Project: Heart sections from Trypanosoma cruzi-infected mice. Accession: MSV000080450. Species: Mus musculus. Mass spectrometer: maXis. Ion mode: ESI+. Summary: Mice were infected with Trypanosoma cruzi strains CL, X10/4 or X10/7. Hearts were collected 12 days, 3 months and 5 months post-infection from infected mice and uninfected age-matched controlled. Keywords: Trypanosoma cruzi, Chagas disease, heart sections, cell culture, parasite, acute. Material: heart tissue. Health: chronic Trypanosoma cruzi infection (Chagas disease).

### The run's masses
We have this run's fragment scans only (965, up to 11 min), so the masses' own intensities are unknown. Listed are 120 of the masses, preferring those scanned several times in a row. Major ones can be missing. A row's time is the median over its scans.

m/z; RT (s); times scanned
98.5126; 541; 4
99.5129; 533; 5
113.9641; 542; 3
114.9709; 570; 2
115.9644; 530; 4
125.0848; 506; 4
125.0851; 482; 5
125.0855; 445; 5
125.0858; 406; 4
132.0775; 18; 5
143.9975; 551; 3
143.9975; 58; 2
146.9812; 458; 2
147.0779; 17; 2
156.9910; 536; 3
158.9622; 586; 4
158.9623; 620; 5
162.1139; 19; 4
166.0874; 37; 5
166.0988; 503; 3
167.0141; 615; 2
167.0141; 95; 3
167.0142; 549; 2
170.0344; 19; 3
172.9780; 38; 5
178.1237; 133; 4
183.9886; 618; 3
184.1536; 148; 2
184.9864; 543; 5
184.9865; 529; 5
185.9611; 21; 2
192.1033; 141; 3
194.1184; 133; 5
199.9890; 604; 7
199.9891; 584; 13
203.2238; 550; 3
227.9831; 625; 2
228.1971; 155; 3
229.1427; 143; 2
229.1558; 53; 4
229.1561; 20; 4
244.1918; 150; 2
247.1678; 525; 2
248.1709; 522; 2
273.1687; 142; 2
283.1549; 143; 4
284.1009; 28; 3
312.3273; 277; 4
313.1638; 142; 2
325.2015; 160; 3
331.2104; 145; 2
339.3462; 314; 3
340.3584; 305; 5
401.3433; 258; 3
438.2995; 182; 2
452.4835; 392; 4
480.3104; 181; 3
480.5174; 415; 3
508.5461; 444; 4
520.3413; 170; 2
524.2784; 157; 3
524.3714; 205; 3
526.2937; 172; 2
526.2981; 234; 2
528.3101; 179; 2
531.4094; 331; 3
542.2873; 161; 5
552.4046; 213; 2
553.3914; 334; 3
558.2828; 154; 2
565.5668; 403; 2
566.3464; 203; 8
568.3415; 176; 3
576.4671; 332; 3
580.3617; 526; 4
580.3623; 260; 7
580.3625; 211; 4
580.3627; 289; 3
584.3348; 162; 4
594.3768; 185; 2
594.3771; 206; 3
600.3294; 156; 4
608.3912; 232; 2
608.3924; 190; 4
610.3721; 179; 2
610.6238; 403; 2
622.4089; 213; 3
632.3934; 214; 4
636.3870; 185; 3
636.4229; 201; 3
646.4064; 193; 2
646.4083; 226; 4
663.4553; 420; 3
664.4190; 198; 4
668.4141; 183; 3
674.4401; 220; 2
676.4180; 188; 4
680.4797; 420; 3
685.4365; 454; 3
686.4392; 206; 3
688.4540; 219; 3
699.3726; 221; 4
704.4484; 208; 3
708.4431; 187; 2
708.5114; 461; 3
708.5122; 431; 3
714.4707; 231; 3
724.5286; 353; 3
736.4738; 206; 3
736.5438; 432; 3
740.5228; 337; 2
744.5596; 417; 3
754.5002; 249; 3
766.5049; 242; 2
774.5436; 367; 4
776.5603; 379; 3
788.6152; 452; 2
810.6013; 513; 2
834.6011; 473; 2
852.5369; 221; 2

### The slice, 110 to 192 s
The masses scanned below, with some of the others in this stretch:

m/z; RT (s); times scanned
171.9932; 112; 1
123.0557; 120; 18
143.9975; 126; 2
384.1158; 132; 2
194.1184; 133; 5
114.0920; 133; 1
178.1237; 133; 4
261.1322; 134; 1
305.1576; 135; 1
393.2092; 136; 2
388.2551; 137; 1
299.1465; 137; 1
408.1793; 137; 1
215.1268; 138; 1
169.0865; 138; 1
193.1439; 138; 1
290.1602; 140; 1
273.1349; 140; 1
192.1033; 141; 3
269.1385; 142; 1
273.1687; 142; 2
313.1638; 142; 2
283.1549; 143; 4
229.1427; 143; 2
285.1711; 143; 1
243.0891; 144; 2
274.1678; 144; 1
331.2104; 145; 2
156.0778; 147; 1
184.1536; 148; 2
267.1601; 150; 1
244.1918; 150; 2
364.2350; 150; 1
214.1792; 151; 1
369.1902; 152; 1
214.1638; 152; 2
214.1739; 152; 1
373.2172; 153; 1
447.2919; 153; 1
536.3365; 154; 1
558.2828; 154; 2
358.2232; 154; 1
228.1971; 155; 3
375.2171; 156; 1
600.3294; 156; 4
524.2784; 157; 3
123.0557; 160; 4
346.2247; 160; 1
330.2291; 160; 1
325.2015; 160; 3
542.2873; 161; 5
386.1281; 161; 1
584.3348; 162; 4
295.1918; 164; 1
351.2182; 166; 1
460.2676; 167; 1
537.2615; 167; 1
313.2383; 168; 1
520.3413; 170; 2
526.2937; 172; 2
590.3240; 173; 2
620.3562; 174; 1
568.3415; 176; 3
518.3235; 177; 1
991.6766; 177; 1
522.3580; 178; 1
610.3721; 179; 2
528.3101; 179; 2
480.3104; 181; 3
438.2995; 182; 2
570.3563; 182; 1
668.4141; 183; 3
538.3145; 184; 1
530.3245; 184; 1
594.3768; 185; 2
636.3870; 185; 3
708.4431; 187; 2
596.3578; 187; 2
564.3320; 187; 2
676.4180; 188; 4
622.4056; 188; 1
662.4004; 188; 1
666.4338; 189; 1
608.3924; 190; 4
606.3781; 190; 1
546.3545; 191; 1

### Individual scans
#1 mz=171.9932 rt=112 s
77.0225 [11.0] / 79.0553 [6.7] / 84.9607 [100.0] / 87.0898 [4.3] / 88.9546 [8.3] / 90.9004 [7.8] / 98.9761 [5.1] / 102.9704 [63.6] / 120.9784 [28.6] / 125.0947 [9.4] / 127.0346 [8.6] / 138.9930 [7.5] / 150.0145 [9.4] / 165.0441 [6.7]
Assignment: Reads as inorganic or metal-containing ion. (p = 0.80)

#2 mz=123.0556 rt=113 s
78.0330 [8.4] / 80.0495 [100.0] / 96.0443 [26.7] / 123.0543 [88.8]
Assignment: Likely Nicotinamide, NC(=O)c1cccnc1 (C6H6N2O, [M+H]+). (p = 0.89). Likely class: Pyridines and derivatives.
Peak assignments: m/z 123.0543 C6H7N2O+ (precursor); m/z 96.0443 C5H6NO+ (loss of HCN); m/z 80.0495 C5H6N+ (loss of HNCO); m/z 78.0330 C5H4N+ (loss of CH3NO)
Chance of each structure for C6H6N2O [M+H]+: Nicotinamide, NC(=O)c1cccnc1, p=89%; not listed, p=11%

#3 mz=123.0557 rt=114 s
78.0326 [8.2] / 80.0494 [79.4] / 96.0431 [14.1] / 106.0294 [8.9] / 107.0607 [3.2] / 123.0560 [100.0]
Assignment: Likely Nicotinamide, NC(=O)c1cccnc1 (C6H6N2O, [M+H]+). (p = 0.89). Likely class: Pyridines and derivatives.
Peak assignments: m/z 123.0560 C6H7N2O+ (precursor); m/z 106.0294 C6H4NO+ (loss of NH3); m/z 96.0431 C5H6NO+ (loss of HCN); m/z 80.0494 C5H6N+ (loss of HNCO); m/z 78.0326 C5H4N+ (loss of CH3NO)
Chance of each structure for C6H6N2O [M+H]+: Nicotinamide, NC(=O)c1cccnc1, p=89%; not listed, p=11%

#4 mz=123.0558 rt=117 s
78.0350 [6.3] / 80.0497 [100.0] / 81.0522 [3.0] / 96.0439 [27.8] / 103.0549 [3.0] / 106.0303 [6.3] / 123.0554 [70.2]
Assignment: Likely Nicotinamide, NC(=O)c1cccnc1 (C6H6N2O, [M+H]+). (p = 0.90). Likely class: Pyridines and derivatives.
Peak assignments: m/z 123.0554 C6H7N2O+ (precursor); m/z 106.0303 C6H4NO+ (loss of NH3); m/z 96.0439 C5H6NO+ (loss of HCN); m/z 80.0497 C5H6N+ (loss of HNCO); m/z 78.0350 C5H4N+ (loss of CH3NO)
Chance of each structure for C6H6N2O [M+H]+: Nicotinamide, NC(=O)c1cccnc1, p=90%; not listed, p=10%

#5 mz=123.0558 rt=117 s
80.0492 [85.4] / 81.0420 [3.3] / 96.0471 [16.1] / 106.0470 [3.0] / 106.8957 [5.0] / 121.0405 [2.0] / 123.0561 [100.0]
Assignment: Ion C6H7N2O+, likely [M+H]+ of C6H6N2O; structure open. A better scan would help confirm this. (p = 0.90).
Peak assignments: m/z 123.0561 C6H7N2O+ (precursor); m/z 80.0492 C5H6N+ (loss of HNCO)
Chance of each structure for C6H6N2O [M+H]+: Nicotinamide, NC(=O)c1cccnc1, p=43%; Isonicotinamide, NC(=O)c1ccncc1, p=19%; not listed, p=38%

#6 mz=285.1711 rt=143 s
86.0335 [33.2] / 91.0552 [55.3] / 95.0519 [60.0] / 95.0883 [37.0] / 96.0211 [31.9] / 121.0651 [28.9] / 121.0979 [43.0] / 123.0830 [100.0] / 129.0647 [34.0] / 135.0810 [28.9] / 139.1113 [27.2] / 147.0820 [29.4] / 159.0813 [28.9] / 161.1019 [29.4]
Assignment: Ion formula C15H25O5+; adduct and structure open. A better scan would help confirm this. Some main peaks are unassigned, so the spectrum may be mixed.

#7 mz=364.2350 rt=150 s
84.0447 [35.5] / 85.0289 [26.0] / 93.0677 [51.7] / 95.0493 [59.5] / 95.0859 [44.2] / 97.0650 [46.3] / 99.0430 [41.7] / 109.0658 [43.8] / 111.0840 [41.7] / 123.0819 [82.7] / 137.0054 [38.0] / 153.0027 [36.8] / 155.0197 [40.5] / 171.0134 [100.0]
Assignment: Candidate ion formulas, none certain: C18H38NO2S2+, score 0.10. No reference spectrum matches.

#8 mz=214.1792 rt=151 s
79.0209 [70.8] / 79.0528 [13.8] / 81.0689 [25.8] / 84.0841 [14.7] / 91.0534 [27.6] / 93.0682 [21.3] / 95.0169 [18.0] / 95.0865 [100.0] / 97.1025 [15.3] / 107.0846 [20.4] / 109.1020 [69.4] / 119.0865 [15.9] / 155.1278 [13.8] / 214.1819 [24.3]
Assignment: Ion formula probably C12H24NO2+. (p = 0.86).
Peak assignments: m/z 214.1819 C12H24NO2+ (precursor); m/z 119.0865 C9H11+; m/z 109.1020 C8H13+; m/z 107.0846 C8H11+; m/z 97.1025 C7H13+; m/z 95.0865 C7H11+; m/z 93.0682 C7H9+; m/z 91.0534 C7H7+; m/z 81.0689 C6H9+; m/z 79.0528 C6H7+

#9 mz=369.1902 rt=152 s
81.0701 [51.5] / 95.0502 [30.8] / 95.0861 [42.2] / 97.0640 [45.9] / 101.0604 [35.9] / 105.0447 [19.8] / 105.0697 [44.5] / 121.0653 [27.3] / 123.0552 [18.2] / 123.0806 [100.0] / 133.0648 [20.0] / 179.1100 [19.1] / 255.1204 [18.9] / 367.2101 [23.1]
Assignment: Ion formula probably C19H29O7+. A better scan would help confirm this. (p = 0.76).
Peak assignments: m/z 255.1204 C13H19O5+; m/z 133.0648 C9H9O+; m/z 123.0806 C8H11O+; m/z 121.0653 C8H9O+; m/z 105.0697 C8H9+; m/z 101.0604 C5H9O2+; m/z 97.0640 C6H9O+; m/z 95.0861 C7H11+; m/z 95.0502 C6H7O+; m/z 81.0701 C6H9+

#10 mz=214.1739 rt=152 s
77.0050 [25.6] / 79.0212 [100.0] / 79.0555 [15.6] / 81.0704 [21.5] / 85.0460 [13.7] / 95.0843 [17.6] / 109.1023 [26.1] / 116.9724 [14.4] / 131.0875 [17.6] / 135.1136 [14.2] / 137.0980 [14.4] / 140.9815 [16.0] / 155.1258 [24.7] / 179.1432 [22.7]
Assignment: No confident formula. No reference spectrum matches.

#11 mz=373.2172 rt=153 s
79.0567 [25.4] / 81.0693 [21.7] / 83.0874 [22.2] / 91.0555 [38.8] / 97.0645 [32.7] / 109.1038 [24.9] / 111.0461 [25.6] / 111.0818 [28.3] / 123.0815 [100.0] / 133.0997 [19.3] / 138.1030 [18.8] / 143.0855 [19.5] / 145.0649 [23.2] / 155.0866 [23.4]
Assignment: Ion formula probably C19H33O7+. A better scan would help confirm this. (p = 0.69).
Peak assignments: m/z 155.0866 C12H11+; m/z 145.0649 C10H9O+; m/z 143.0855 C11H11+; m/z 133.0997 C10H13+; m/z 123.0815 C8H11O+; m/z 111.0818 C7H11O+; m/z 97.0645 C6H9O+; m/z 91.0555 C7H7+; m/z 83.0874 C6H11+; m/z 81.0693 C6H9+

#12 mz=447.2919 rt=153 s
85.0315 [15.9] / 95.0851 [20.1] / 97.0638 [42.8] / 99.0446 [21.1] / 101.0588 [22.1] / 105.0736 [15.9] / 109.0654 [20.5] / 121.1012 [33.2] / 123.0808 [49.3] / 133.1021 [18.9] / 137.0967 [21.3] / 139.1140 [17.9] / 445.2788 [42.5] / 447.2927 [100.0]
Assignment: No confident formula. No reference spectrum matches.

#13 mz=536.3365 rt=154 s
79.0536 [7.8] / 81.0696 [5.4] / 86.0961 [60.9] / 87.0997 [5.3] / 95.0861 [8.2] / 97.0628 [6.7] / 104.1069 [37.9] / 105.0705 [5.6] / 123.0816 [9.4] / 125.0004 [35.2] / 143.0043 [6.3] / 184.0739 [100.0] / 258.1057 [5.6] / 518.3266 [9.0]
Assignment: Ion C26H51NO8P+, likely [M+H]+ of C26H50NO8P; structure open. (p = 0.95). Likely class: Glycerophospholipids.
Peak assignments: m/z 518.3266 C26H49NO7P+ (loss of H2O); m/z 123.0816 C8H11O+; m/z 105.0705 C8H9+; m/z 104.1069 C5H14NO+; m/z 95.0861 C7H11+; m/z 86.0961 C5H12N+; m/z 81.0696 C6H9+; m/z 79.0536 C6H7+

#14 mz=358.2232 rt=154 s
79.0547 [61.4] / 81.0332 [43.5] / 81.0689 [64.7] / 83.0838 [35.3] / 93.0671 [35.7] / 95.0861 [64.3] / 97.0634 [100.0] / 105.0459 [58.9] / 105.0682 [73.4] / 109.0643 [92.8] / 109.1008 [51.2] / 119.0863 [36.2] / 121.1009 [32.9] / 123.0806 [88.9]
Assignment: Low-mass fragments fit 83.0838 C6H11+. No confident formula. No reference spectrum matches.

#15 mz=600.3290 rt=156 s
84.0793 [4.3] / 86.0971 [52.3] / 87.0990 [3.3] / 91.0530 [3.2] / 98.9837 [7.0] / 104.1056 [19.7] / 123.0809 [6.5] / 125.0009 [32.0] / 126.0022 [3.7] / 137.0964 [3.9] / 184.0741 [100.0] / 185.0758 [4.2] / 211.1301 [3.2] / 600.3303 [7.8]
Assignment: Ion formula C30H51NO9P+; adduct and structure open. (p = 0.94). Likely class: Glycerophospholipids.
Peak assignments: m/z 600.3303 C30H51NO9P+ (precursor); m/z 123.0809 C8H11O+; m/z 104.1056 C5H14NO+; m/z 98.9837 H4O4P+; m/z 86.0971 C5H12N+; m/z 84.0793 C5H10N+

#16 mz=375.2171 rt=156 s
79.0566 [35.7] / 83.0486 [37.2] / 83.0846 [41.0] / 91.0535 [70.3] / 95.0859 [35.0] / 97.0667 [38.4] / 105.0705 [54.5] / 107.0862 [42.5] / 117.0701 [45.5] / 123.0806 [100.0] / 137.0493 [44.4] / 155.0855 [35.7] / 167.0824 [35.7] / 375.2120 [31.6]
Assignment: Ion C22H31O5+, likely [M+H]+ of C22H30O5; structure open. (p = 0.85).
Peak assignments: m/z 155.0855 C12H11+; m/z 123.0806 C8H11O+; m/z 117.0701 C9H9+; m/z 107.0862 C8H11+; m/z 105.0705 C8H9+; m/z 97.0667 C6H9O+; m/z 95.0859 C7H11+; m/z 91.0535 C7H7+; m/z 83.0846 C6H11+; m/z 83.0486 C5H7O+
Chance of each structure for C22H30O5 [M+H]+: methylprednisolone, CC1CC2C(C(O)CC3(C)C2CCC3(O)C(=O)CO)C2(C)C=CC(=O)C=C12, p=36%; CC1CC2C3CCC4=CC(=O)CCC4(C)C3C(=O)CC2(C)C1(O)C(=O)CO, p=17%; not listed, p=47%

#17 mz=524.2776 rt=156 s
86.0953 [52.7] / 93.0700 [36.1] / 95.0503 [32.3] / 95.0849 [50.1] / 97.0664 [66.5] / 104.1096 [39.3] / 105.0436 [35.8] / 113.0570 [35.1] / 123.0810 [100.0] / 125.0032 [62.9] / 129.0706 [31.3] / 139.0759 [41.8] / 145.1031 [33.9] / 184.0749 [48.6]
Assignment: Low-mass fragments fit 86.0953 C5H12N+. No confident formula. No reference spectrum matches.

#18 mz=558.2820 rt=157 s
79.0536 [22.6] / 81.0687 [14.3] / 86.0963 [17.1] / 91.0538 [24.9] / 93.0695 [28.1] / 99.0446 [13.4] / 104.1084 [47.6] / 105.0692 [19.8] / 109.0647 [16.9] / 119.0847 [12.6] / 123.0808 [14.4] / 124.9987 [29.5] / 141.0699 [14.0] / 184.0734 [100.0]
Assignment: Low-mass fragments fit 104.1084 C5H14NO+, 86.0963 C5H12N+. Commonly read as 104.1084 (choline), though other structures fit. Candidate ion formulas, none certain: C27H45NO9P+, score 0.23. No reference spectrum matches.

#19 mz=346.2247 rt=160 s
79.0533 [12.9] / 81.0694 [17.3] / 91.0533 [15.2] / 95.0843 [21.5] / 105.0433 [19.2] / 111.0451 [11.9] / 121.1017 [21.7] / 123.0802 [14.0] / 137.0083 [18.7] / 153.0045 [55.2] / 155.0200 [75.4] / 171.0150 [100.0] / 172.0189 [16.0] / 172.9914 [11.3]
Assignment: No confident formula. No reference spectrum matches.

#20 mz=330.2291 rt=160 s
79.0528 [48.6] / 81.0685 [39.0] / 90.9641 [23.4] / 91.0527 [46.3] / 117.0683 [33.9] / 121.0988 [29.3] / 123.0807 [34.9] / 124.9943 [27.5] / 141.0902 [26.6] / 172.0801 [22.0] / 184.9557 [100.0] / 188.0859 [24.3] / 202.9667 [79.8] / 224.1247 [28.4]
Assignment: No confident formula. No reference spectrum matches.

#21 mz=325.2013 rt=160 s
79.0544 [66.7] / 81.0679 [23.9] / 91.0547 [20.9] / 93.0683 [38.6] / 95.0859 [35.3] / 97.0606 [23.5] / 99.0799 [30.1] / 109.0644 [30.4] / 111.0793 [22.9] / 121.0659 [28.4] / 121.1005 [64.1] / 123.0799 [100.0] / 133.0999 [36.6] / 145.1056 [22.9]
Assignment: Ion C18H29O5+, likely [M+H]+ of C18H28O5; structure open. (p = 0.72).
Peak assignments: m/z 133.0999 C10H13+; m/z 123.0799 C8H11O+; m/z 121.1005 C9H13+; m/z 121.0659 C8H9O+; m/z 111.0793 C7H11O+; m/z 109.0644 C7H9O+; m/z 99.0799 C6H11O+; m/z 95.0859 C7H11+; m/z 93.0683 C7H9+; m/z 91.0547 C7H7+; m/z 79.0544 C6H7+

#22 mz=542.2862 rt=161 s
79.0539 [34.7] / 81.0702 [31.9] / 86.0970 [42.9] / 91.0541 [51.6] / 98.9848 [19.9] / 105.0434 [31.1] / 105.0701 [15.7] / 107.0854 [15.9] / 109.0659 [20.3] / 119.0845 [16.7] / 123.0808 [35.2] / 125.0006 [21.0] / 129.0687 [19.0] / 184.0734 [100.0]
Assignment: Low-mass fragments fit 86.0970 C5H12N+. Candidate ion formulas, none certain: C27H45NO8P+, score 0.13. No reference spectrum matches.

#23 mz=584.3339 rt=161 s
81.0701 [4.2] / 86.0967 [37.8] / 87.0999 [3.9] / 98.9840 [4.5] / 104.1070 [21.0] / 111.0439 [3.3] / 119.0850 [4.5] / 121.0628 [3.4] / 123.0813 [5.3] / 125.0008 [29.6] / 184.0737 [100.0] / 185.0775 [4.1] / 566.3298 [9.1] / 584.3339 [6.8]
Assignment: Tentatively the lipid LPC 22:6;O (C30H50NO8P, [M+H]+). (p = 0.56).
Peak assignments: m/z 584.3339 C30H51NO8P+ (precursor); m/z 566.3298 C30H49NO7P+ (loss of H2O); m/z 123.0813 C8H11O+; m/z 119.0850 C9H11+; m/z 104.1070 C5H14NO+; m/z 98.9840 H4O4P+; m/z 86.0967 C5H12N+; m/z 81.0701 C6H9+

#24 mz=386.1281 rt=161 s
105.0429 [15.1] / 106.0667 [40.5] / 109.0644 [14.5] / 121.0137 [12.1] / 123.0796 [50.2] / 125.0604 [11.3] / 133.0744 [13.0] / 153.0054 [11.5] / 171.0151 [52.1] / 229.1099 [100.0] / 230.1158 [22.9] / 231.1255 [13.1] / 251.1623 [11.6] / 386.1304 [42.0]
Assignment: Ion formula C18H20N5O3S+; adduct and structure open. A better scan would help confirm this. (p = 0.97).
Peak assignments: m/z 386.1304 C18H20N5O3S+ (precursor); m/z 231.1255 C12H15N4O+; m/z 153.0054 C4HN4O3+; m/z 133.0744 C8H9N2+; m/z 125.0604 C7H9O2+; m/z 123.0796 C8H11O+; m/z 121.0137 C4HN4O+; m/z 109.0644 C7H9O+

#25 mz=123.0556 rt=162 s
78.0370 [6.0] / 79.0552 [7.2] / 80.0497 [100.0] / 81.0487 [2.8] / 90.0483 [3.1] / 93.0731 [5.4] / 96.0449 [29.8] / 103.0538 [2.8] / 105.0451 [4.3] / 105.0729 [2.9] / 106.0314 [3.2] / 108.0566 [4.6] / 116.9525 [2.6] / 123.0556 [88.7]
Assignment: Likely Nicotinamide, NC(=O)c1cccnc1 (C6H6N2O, [M+H]+). (p = 0.85). Likely class: Pyridines and derivatives. A better scan would help confirm this.
Peak assignments: m/z 123.0556 C6H7N2O+ (precursor); m/z 105.0451 C6H5N2+ (loss of H2O); m/z 96.0449 C5H6NO+ (loss of HCN); m/z 80.0497 C5H6N+ (loss of HNCO)
Chance of each structure for C6H6N2O [M+H]+: Nicotinamide, NC(=O)c1cccnc1, p=85%; not listed, p=15%

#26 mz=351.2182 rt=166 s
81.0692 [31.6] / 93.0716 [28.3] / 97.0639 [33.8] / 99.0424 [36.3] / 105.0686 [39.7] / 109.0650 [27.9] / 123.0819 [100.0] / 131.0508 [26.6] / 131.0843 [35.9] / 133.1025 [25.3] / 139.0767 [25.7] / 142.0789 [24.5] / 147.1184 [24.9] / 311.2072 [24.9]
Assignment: Low-mass fragments fit 93.0716 C7H9+. No confident formula. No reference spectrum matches.

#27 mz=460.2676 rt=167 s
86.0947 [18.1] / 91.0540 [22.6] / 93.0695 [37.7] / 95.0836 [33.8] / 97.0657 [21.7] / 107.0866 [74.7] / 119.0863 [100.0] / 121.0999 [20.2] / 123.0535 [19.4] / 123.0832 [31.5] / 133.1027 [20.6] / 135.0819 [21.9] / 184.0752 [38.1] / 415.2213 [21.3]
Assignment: Low-mass fragments fit 107.0866 C8H11+, 86.0947 C5H12N+. No confident formula. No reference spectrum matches.

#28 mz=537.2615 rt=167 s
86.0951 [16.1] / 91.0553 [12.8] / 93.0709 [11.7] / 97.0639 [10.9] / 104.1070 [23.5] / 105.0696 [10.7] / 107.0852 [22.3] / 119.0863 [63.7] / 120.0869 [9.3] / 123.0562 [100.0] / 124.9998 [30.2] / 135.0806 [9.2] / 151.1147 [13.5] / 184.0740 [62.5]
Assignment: Low-mass fragments fit 104.1070 C5H14NO+, 93.0709 C7H9+, 86.0951 C5H12N+. Commonly read as 104.1070 (choline), though other structures fit. No confident formula. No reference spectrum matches.

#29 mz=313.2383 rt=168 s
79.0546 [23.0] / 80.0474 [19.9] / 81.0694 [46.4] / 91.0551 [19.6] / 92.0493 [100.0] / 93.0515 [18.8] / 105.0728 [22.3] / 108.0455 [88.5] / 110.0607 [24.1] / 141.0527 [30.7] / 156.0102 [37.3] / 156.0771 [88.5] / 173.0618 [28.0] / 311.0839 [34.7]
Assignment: Ion formula probably C18H33O4+. Another ion of the same compound would help confirm this. Some main peaks are unassigned, so the spectrum may be mixed.

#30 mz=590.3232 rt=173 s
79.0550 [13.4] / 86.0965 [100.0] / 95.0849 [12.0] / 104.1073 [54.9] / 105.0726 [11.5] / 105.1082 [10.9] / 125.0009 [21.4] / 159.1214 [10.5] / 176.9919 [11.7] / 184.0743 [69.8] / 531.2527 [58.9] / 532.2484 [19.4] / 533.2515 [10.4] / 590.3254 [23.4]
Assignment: Tentatively the lipid LPC 22:6 (C30H50NO7P, [M+Na]+). A better scan would help confirm this. (p = 0.68).
Peak assignments: m/z 590.3254 C30H50NNaO7P+ (precursor); m/z 532.2484 C26H40NNaO7P+ (loss of C4H10); m/z 531.2527 C27H41NaO7P+ (loss of C3H9N); m/z 176.9919 C3H7NaO5P+; m/z 104.1073 C5H14NO+; m/z 86.0965 C5H12N+; m/z 79.0550 C6H7+

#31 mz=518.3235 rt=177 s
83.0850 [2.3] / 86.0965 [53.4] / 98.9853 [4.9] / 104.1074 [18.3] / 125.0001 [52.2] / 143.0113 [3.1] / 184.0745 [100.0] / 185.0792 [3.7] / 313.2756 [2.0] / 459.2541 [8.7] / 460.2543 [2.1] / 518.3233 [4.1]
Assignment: Ion C26H49NO7P+, likely [M+H]+ of C26H48NO7P; structure open. (p = 0.76). Likely class: Glycerophospholipids.
Peak assignments: m/z 518.3233 C26H49NO7P+ (precursor); m/z 459.2541 C23H40O7P+ (loss of C3H9N); m/z 104.1074 C5H14NO+; m/z 98.9853 H4O4P+; m/z 86.0965 C5H12N+

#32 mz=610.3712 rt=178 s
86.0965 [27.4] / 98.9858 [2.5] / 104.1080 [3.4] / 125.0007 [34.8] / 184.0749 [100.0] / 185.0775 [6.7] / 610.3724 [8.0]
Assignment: Tentatively the lipid PC 21:1;O2 (C29H56NO10P, [M+H]+). (p = 0.96).
Peak assignments: m/z 610.3724 C29H57NO10P+ (precursor); m/z 86.0965 C5H12N+

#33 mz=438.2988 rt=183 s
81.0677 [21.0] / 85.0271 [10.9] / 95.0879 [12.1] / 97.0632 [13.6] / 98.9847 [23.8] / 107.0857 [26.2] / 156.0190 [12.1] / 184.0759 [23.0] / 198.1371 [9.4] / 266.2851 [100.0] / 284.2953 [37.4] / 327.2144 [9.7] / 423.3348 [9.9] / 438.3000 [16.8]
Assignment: Tentatively the lipid LPE O-16:1 (C21H44NO6P, [M+H]+). (p = 0.58).
Peak assignments: m/z 438.3000 C21H45NO6P+ (precursor); m/z 284.2953 C18H38NO+; m/z 266.2851 C18H36N+; m/z 107.0857 C8H11+; m/z 98.9847 H4O4P+; m/z 97.0632 C6H9O+; m/z 85.0271 C4H5O2+

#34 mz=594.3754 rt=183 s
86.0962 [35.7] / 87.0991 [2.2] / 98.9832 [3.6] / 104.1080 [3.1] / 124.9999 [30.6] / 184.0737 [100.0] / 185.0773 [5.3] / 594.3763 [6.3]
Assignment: Probably PC 21:1;O, C29H57NO9P, as [M]+. (p = 0.84).
Peak assignments: m/z 594.3763 C29H57NO9P+ (precursor); m/z 86.0962 C5H12N+

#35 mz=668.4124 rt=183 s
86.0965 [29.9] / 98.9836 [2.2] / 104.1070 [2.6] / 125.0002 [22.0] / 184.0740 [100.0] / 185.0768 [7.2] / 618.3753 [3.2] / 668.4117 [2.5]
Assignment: Low-mass fragments fit 86.0965 C5H12N+. Candidate ion formulas, none certain: C37H59NNaO8+, score 0.17. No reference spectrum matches.

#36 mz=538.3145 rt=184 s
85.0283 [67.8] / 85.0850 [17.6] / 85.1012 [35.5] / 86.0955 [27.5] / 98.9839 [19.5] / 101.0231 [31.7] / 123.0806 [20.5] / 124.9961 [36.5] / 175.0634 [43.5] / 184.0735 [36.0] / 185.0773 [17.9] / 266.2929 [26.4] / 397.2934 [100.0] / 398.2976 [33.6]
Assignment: Ion formula probably C25H49NO9P+. (p = 0.58).
Peak assignments: m/z 397.2934 C23H41O5+; m/z 123.0806 C8H11O+; m/z 101.0231 C4H5O3+; m/z 98.9839 H4O4P+; m/z 86.0955 C5H12N+; m/z 85.1012 C6H13+; m/z 85.0283 C4H5O2+

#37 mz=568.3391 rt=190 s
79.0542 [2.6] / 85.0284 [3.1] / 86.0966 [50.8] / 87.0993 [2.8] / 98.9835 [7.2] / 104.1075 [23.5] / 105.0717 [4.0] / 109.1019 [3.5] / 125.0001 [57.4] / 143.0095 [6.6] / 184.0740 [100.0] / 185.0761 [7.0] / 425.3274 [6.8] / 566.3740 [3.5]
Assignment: This mass peaks at the same time as that of scan 30, and together they fit one molecule, C30H50NO7P, as [M+Na]+ there and [M+H]+ here. [M+H]+ of LPC 22:6, C30H50NO7P (rule-based lipid annotation).
Peak assignments: m/z 143.0095 C2H8O5P+; m/z 105.0717 C8H9+; m/z 104.1075 C5H14NO+; m/z 98.9835 H4O4P+; m/z 86.0966 C5H12N+

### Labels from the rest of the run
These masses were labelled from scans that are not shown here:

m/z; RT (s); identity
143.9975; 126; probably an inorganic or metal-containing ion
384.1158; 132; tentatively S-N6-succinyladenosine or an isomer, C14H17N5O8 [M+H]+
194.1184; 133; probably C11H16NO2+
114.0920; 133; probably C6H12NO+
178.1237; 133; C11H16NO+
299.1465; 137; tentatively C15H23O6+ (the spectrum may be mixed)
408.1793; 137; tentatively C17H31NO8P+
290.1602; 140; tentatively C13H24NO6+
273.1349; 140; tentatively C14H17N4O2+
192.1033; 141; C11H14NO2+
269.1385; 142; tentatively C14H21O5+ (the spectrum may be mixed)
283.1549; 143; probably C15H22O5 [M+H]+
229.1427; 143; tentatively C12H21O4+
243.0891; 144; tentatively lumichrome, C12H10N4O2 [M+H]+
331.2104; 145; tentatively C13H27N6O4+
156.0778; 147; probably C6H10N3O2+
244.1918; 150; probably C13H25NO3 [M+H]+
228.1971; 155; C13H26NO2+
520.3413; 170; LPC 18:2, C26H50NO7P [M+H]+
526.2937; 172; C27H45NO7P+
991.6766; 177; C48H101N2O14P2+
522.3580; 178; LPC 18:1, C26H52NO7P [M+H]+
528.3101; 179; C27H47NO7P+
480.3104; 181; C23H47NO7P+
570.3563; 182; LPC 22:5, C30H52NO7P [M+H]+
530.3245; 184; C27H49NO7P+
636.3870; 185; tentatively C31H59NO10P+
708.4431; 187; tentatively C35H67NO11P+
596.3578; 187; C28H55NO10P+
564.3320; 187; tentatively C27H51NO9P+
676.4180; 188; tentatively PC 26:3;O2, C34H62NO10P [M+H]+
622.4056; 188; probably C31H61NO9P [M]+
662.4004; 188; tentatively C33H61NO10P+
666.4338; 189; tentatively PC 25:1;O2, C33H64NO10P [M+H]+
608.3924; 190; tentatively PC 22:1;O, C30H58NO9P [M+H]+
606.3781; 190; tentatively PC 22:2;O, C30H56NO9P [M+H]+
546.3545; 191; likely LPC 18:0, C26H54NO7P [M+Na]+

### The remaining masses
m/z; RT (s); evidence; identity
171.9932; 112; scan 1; probably an inorganic or metal-containing ion
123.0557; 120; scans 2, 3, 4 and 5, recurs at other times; likely Nicotinamide, C6H6N2O [M+H]+ (perhaps background, or a peak's tail)
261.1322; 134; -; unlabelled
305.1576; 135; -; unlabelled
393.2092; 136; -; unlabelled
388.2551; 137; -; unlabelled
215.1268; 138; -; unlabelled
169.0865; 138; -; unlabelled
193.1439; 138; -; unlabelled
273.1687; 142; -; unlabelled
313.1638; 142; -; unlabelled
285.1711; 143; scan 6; probably C15H25O5+ (the spectrum may be mixed)
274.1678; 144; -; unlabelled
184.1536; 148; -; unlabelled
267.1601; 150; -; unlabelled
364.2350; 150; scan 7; unlabelled
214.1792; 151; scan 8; tentatively C12H24NO2+
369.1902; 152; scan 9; tentatively C19H29O7+
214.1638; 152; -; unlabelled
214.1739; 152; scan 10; unlabelled
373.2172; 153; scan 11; tentatively C19H33O7+
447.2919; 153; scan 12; unlabelled
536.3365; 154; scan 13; probably C26H50NO8P [M+H]+
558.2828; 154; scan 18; unlabelled
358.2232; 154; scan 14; unlabelled
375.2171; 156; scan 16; probably C22H30O5 [M+H]+
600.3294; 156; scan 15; C30H51NO9P+
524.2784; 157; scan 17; unlabelled
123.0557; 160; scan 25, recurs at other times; likely Nicotinamide, C6H6N2O [M+H]+ (perhaps background, or a peak's tail)
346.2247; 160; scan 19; unlabelled
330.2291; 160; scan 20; unlabelled
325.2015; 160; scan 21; probably C18H28O5 [M+H]+
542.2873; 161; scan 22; unlabelled
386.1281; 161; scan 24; probably C18H20N5O3S+
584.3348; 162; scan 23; tentatively LPC 22:6;O, C30H50NO8P [M+H]+
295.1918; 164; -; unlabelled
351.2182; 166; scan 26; unlabelled
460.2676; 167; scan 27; unlabelled
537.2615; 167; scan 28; unlabelled
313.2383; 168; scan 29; tentatively C18H33O4+ (the spectrum may be mixed)
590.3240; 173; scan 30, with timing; probably [M+Na]+ of the molecule that gives 568.3415 (LPC 22:6)
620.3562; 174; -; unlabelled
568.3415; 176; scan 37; LPC 22:6, C30H50NO7P [M+H]+
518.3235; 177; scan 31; probably C26H48NO7P [M+H]+
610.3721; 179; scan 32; tentatively PC 21:1;O2, C29H56NO10P [M+H]+
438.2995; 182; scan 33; tentatively LPE O-16:1, C21H44NO6P [M+H]+
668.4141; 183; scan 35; unlabelled
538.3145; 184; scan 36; tentatively C25H49NO9P+
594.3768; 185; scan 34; likely PC 21:1;O, C29H57NO9P [M]+

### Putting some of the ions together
- At 176 s, 2 masses probably come from one molecule, LPC 22:6 (C30H50NO7P): 568.3415 [M+H]+ and 590.3240 [M+Na]+.